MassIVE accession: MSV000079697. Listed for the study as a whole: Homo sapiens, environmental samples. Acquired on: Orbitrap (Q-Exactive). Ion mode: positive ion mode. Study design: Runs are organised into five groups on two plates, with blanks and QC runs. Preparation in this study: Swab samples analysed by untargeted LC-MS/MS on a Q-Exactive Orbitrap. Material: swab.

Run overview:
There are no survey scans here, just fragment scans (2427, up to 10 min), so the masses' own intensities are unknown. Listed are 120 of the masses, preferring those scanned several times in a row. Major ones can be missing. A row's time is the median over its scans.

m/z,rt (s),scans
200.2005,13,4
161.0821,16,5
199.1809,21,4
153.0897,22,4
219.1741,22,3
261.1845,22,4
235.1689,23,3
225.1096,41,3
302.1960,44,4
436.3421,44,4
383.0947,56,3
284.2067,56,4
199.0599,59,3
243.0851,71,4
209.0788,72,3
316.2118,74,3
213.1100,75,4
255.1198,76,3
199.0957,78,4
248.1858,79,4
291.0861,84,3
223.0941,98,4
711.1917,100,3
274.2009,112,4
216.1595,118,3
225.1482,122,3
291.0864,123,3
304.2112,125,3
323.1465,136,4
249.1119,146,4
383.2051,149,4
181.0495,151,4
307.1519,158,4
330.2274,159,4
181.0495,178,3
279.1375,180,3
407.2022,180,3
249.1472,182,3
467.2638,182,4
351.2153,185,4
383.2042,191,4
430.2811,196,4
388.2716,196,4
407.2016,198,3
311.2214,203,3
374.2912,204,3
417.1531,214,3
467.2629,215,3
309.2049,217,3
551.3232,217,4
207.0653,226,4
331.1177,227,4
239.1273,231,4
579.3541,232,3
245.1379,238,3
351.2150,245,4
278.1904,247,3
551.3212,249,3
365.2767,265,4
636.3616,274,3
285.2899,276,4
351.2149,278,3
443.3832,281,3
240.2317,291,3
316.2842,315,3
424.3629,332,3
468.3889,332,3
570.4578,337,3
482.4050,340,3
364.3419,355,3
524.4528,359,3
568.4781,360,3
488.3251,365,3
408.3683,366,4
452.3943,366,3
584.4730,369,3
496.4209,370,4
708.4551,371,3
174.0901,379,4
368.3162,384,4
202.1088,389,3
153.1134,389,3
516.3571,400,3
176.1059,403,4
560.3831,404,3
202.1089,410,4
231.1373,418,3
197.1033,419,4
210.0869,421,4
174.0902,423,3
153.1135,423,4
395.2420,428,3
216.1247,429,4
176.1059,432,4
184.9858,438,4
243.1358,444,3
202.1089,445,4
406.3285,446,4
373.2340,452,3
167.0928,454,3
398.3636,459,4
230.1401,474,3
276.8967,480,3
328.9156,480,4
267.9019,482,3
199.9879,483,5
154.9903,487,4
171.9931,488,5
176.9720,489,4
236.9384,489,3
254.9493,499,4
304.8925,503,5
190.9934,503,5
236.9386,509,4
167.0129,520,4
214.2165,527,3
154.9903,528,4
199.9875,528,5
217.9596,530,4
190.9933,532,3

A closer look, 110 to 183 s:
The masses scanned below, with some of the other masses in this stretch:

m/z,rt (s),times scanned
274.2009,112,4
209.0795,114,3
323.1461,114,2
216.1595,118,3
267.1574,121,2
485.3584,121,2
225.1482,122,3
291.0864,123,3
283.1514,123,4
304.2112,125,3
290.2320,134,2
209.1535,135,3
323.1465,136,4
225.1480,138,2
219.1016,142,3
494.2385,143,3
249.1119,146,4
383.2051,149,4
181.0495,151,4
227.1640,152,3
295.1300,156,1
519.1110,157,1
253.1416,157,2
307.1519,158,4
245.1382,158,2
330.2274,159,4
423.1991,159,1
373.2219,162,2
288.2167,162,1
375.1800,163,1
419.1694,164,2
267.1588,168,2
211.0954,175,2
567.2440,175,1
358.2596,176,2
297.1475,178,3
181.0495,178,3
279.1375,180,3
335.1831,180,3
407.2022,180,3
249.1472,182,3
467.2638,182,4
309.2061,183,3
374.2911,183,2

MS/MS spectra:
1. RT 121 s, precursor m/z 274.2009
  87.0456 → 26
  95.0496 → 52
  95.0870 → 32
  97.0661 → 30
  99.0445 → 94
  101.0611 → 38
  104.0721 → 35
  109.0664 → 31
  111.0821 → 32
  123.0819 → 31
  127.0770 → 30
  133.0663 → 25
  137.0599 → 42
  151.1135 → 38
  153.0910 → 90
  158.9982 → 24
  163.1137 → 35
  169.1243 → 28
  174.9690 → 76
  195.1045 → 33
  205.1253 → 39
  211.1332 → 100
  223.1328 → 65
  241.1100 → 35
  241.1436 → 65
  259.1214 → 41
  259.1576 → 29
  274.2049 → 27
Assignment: Ion formula probably C14H28NO4+. This scan alone may not settle the call. Much of the strong signal is not assigned to this ion.

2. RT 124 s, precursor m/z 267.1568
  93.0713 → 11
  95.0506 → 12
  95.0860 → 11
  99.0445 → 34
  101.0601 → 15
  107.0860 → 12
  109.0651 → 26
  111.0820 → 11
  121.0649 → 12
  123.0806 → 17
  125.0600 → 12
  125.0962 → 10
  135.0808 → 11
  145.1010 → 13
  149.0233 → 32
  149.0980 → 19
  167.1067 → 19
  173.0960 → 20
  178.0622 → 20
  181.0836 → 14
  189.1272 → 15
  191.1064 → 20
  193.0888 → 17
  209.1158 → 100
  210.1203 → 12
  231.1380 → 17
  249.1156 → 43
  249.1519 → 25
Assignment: By mass alone: 125.0962 C8H13O+, 101.0601 C5H9O2+, 99.0445 C5H7O2+, 95.0860 C7H11+. No formula scored well. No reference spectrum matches.

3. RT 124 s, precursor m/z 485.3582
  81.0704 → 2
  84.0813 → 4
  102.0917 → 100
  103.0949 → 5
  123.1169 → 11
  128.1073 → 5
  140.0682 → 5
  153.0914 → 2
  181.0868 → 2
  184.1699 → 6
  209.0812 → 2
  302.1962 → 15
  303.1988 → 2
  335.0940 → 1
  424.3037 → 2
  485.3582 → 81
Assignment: Likely CC1(C)CC(OC(=O)CCC(=O)OC2CC(C)(C)N(CCO)C(C)(C)C2)CC(C)(C)N1CCO (C26H48N2O6, [M+H]+). Estimated probability 0.72. Likely class: Piperidines.
Candidates for C26H48N2O6 [M+H]+, with the chance of each: CC1(C)CC(OC(=O)CCC(=O)OC2CC(C)(C)N(CCO)C(C)(C)C2)CC(C)(C)N1CCO 72%; CCON1C(C)(C)CC(OC(=O)CCC(=O)OC2CC(C)(C)N(OCC)C(C)(C)C2)CC1(C)C 4%; not listed 24%

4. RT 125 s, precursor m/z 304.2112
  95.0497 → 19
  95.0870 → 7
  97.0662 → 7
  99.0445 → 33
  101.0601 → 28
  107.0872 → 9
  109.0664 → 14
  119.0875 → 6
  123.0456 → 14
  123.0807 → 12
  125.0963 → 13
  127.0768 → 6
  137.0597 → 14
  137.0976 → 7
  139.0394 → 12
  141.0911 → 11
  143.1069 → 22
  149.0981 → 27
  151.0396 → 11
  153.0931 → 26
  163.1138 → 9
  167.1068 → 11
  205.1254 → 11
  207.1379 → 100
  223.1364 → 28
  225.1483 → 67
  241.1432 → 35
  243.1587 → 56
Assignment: Likely formula C15H26O5 ([M+NH4]+, ion C15H30NO5+). This scan alone may not settle the call. Estimated probability 0.73.

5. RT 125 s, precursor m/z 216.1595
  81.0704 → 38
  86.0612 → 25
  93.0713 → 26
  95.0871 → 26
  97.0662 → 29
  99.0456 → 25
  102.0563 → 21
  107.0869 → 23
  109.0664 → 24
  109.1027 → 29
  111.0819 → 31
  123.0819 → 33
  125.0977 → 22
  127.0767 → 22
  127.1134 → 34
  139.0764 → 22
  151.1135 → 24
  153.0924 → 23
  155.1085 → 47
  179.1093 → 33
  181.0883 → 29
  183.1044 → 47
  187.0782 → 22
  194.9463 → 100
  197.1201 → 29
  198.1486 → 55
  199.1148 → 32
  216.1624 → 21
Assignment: Losses from the precursor: H2O to 198.1486. Composition C11H22NO3+; not identified further. Much of the strong signal is not assigned to this ion.

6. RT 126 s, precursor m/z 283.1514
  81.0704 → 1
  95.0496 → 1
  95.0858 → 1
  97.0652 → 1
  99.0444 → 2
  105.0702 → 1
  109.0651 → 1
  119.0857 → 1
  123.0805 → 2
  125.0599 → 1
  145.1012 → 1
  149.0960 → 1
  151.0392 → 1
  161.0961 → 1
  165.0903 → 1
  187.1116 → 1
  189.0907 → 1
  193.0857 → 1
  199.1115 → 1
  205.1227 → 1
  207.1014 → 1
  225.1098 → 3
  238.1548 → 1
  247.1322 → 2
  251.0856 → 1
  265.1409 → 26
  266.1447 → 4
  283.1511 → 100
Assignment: Losses from the precursor: H2O to 265.1409. Fragment formulas: 265.1409 C13H22NaO4+, 225.1098 C10H18NaO4+. Likely formula C13H24O5 ([M+Na]+, ion C13H24NaO5+). Estimated probability 0.74.

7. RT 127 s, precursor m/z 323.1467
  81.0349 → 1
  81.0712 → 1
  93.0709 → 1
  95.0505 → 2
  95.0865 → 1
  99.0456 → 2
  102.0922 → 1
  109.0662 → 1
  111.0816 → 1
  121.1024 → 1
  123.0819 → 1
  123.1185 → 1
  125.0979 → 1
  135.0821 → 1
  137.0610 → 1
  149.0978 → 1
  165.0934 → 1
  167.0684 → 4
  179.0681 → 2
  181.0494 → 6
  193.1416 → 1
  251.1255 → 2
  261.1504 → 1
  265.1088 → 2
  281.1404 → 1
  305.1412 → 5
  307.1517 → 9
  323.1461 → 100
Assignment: Composition C15H24NaO6+; not identified further. This scan alone may not settle the call.

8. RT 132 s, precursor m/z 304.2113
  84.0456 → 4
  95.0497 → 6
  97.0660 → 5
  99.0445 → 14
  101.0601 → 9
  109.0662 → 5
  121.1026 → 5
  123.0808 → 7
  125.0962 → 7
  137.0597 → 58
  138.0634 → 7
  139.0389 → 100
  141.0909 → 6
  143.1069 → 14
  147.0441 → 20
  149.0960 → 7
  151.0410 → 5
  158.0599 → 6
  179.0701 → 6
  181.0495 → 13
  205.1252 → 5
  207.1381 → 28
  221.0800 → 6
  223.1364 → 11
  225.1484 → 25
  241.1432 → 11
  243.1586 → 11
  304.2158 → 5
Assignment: Likely formula C15H26O5 ([M+NH4]+, ion C15H30NO5+). This scan alone may not settle the call. Estimated probability 0.70.

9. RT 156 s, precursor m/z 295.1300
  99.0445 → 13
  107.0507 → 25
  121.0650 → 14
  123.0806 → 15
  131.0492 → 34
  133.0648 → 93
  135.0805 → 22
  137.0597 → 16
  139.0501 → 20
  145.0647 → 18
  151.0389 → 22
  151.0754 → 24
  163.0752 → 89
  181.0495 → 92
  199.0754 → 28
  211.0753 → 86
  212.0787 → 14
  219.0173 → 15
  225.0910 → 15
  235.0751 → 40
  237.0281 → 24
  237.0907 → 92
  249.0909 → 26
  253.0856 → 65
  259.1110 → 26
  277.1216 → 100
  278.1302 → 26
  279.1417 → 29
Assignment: By mass alone: 139.0501 C6H7N2O2+, 135.0805 C9H11O+, 123.0806 C8H11O+, 121.0650 C8H9O+, 99.0445 C5H7O2+. No formula scored well. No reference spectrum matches.

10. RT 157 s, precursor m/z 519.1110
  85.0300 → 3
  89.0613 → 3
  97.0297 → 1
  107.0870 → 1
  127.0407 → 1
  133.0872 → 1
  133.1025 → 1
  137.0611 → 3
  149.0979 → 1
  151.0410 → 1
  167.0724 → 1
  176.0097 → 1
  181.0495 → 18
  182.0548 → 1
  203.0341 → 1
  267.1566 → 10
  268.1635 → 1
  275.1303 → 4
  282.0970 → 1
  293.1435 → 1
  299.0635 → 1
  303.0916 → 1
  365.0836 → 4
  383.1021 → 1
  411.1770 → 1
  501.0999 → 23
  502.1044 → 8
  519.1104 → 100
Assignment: Losses from the precursor: H2O to 501.0999. Fragments: 501.0999 C22H22NaO12+, 365.0836 C15H18NaO9+, 181.0495 C9H9O4+. Likely formula C22H24O13 ([M+Na]+, ion C22H24NaO13+). Estimated probability 0.87.

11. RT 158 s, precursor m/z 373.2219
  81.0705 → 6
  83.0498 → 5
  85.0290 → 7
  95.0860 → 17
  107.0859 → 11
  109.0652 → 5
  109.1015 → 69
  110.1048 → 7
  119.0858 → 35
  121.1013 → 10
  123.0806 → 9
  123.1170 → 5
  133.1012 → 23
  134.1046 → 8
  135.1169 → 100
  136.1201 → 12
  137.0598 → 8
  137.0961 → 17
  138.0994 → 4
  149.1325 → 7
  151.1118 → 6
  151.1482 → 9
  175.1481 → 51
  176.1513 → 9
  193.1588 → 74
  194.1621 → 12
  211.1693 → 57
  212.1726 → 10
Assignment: Losses from the precursor: C6H10O5 to 211.1693, C6H12O6 to 193.1588. Likely formula C19H32O7 ([M+H]+, ion C19H33O7+). Estimated probability 0.98. Likely class: Fatty Acyls.
Candidates for C19H32O7 [M+H]+, with the chance of each: CC1=CC(=O)CC(C)(C)C1CCC(C)OC1OC(CO)C(O)C(O)C1O 12%; not listed 88%

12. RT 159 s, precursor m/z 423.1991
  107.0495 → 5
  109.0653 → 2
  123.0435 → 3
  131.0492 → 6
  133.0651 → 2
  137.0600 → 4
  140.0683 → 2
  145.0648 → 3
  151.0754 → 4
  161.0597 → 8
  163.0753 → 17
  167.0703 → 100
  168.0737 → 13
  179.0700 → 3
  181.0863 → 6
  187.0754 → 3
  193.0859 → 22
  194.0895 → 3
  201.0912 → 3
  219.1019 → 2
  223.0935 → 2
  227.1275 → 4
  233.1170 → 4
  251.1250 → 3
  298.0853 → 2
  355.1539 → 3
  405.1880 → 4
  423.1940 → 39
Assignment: Assigned product ions: 193.0859 C11H13O3+, 167.0703 C9H11O3+, 163.0753 C10H11O2+, 161.0597 C10H9O2+. Tentatively 5,5'-Dimethoxysecoisolariciresinol, COc1cc(CC(CO)C(CO)Cc2cc(OC)c(O)c(OC)c2)cc(OC)c1O (C22H30O8, [M+H]+). Estimated probability 0.55. Likely class: Dibenzylbutane lignans.
Candidates for C22H30O8 [M+H]+, with the chance of each: 5,5'-Dimethoxysecoisolariciresinol, COc1cc(CC(CO)C(CO)Cc2cc(OC)c(O)c(OC)c2)cc(OC)c1O 55%; COc1cc(CC(O)C(O)CC(O)CCc2cc(OC)c(O)c(OC)c2)ccc1O 4%; not listed 41%

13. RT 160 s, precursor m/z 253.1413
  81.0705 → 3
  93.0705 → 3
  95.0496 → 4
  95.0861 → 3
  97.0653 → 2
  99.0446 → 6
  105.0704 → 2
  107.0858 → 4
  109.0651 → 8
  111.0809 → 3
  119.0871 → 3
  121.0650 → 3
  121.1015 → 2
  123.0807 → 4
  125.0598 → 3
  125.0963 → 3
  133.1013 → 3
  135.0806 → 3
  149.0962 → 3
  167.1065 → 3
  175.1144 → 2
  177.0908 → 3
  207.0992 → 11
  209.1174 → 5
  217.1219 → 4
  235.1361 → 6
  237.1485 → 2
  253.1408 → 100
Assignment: Losses from the precursor: C2H6O to 207.0992. Ion formula probably C12H22NaO4+. This spectrum alone may not be enough to confirm it. Estimated probability 0.68.

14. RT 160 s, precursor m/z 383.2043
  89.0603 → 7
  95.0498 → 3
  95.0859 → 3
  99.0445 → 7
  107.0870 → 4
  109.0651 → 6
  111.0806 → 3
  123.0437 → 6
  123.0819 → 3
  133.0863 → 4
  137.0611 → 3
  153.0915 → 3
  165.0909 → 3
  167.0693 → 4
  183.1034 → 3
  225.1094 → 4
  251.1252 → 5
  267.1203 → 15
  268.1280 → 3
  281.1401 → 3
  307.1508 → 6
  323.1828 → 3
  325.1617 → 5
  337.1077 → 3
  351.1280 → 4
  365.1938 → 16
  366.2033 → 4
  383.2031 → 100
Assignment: Losses from the precursor: H2O to 365.1938, C2H4O2 to 323.1828. Likely formula C18H32O7 ([M+Na]+, ion C18H32NaO7+). This scan alone may not settle the call. Estimated probability 0.74.

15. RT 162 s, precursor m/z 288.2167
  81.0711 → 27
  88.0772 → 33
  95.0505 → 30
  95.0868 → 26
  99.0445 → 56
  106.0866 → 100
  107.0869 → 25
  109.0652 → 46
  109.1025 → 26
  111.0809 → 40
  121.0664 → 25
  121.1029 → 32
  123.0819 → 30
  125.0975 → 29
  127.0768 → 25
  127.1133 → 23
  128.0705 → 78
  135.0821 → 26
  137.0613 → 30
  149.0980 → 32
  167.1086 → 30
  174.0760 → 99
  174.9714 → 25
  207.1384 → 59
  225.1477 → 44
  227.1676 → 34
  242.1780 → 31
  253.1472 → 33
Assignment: Composition C15H30NO4+; not identified further.

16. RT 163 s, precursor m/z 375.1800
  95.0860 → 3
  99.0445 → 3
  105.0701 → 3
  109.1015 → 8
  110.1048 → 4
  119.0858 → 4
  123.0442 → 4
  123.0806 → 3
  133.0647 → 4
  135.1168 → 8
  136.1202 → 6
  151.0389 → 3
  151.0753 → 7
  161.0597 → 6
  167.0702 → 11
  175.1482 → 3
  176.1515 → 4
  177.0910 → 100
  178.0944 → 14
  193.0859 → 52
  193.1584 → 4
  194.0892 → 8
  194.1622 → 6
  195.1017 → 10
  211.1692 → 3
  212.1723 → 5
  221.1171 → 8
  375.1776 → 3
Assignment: Likely formula C21H26O6 ([M+H]+, ion C21H27O6+). Estimated probability 0.78.
Candidates for C21H26O6 [M+H]+, with the chance of each: Hexahydrocurcumin, COc1cc(CCC(=O)CC(O)CCc2ccc(O)c(OC)c2)ccc1O 5%; CC=Cc1cc(OC)c(O)c(C(CO)Cc2cc(OC)c(O)c(OC)c2)c1 4%; COc1cc(C2Oc3c(OC)cc(CCCO)cc3C2C)cc(OC)c1O (in silico) 4%; not listed 87%

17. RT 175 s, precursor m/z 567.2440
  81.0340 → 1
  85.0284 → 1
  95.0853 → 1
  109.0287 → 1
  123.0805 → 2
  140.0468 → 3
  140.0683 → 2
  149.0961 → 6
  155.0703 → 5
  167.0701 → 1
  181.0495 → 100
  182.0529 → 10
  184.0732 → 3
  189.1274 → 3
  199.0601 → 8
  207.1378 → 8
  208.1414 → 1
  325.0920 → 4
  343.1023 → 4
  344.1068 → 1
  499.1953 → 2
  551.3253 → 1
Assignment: Ion formula probably C28H39O12+. Estimated probability 0.83.

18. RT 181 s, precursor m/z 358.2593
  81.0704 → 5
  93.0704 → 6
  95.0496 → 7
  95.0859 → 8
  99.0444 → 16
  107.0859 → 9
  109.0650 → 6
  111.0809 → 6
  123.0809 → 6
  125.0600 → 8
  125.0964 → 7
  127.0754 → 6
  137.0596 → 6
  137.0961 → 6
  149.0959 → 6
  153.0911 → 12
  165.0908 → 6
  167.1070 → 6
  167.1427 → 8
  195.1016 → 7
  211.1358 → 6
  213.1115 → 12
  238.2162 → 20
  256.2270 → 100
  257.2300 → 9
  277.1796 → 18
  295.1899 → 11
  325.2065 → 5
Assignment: Ion formula probably C19H36NO5+. This scan alone may not settle the call. Estimated probability 0.78.

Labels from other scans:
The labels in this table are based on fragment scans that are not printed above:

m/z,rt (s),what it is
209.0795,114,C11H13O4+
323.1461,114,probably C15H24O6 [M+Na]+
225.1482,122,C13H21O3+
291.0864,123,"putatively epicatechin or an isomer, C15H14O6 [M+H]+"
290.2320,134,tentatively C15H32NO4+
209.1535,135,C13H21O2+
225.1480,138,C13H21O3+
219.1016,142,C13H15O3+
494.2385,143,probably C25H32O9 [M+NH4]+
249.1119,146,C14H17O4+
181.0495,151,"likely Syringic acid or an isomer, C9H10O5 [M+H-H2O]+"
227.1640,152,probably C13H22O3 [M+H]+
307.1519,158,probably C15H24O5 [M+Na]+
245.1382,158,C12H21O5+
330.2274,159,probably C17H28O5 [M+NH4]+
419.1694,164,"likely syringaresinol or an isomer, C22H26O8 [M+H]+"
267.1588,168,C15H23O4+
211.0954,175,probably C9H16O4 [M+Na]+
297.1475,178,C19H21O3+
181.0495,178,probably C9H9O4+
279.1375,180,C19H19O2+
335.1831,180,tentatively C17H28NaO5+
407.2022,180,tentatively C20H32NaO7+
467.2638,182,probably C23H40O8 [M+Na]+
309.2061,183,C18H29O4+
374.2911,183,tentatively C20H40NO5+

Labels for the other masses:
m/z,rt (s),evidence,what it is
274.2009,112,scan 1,tentatively C14H28NO4+ (the spectrum may be mixed)
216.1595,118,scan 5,probably C11H22NO3+ (the spectrum may be mixed)
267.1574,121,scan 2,no label
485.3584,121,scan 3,"likely CC1(C)CC(OC(=O)CCC(=O)OC2CC(C)(C)N(CCO)C(C)(C)C2)CC(C)(C)N1CCO, C26H48N2O6 [M+H]+, usually a lab contaminant"
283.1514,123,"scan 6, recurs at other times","probably C13H24O5 [M+Na]+ (perhaps background, or a peak's tail)"
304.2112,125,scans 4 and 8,probably C15H26O5 [M+NH4]+
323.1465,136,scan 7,probably C15H24NaO6+
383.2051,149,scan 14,probably C18H32O7 [M+Na]+
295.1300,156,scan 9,no label
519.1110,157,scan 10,probably C22H24O13 [M+Na]+
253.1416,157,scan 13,tentatively C12H22NaO4+
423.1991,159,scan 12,"tentatively 5,5'-Dimethoxysecoisolariciresinol, C22H30O8 [M+H]+"
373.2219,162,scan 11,probably C19H32O7 [M+H]+
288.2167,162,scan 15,probably C15H30NO4+
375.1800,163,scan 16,probably C21H26O6 [M+H]+
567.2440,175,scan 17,tentatively C28H39O12+
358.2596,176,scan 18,tentatively C19H36NO5+
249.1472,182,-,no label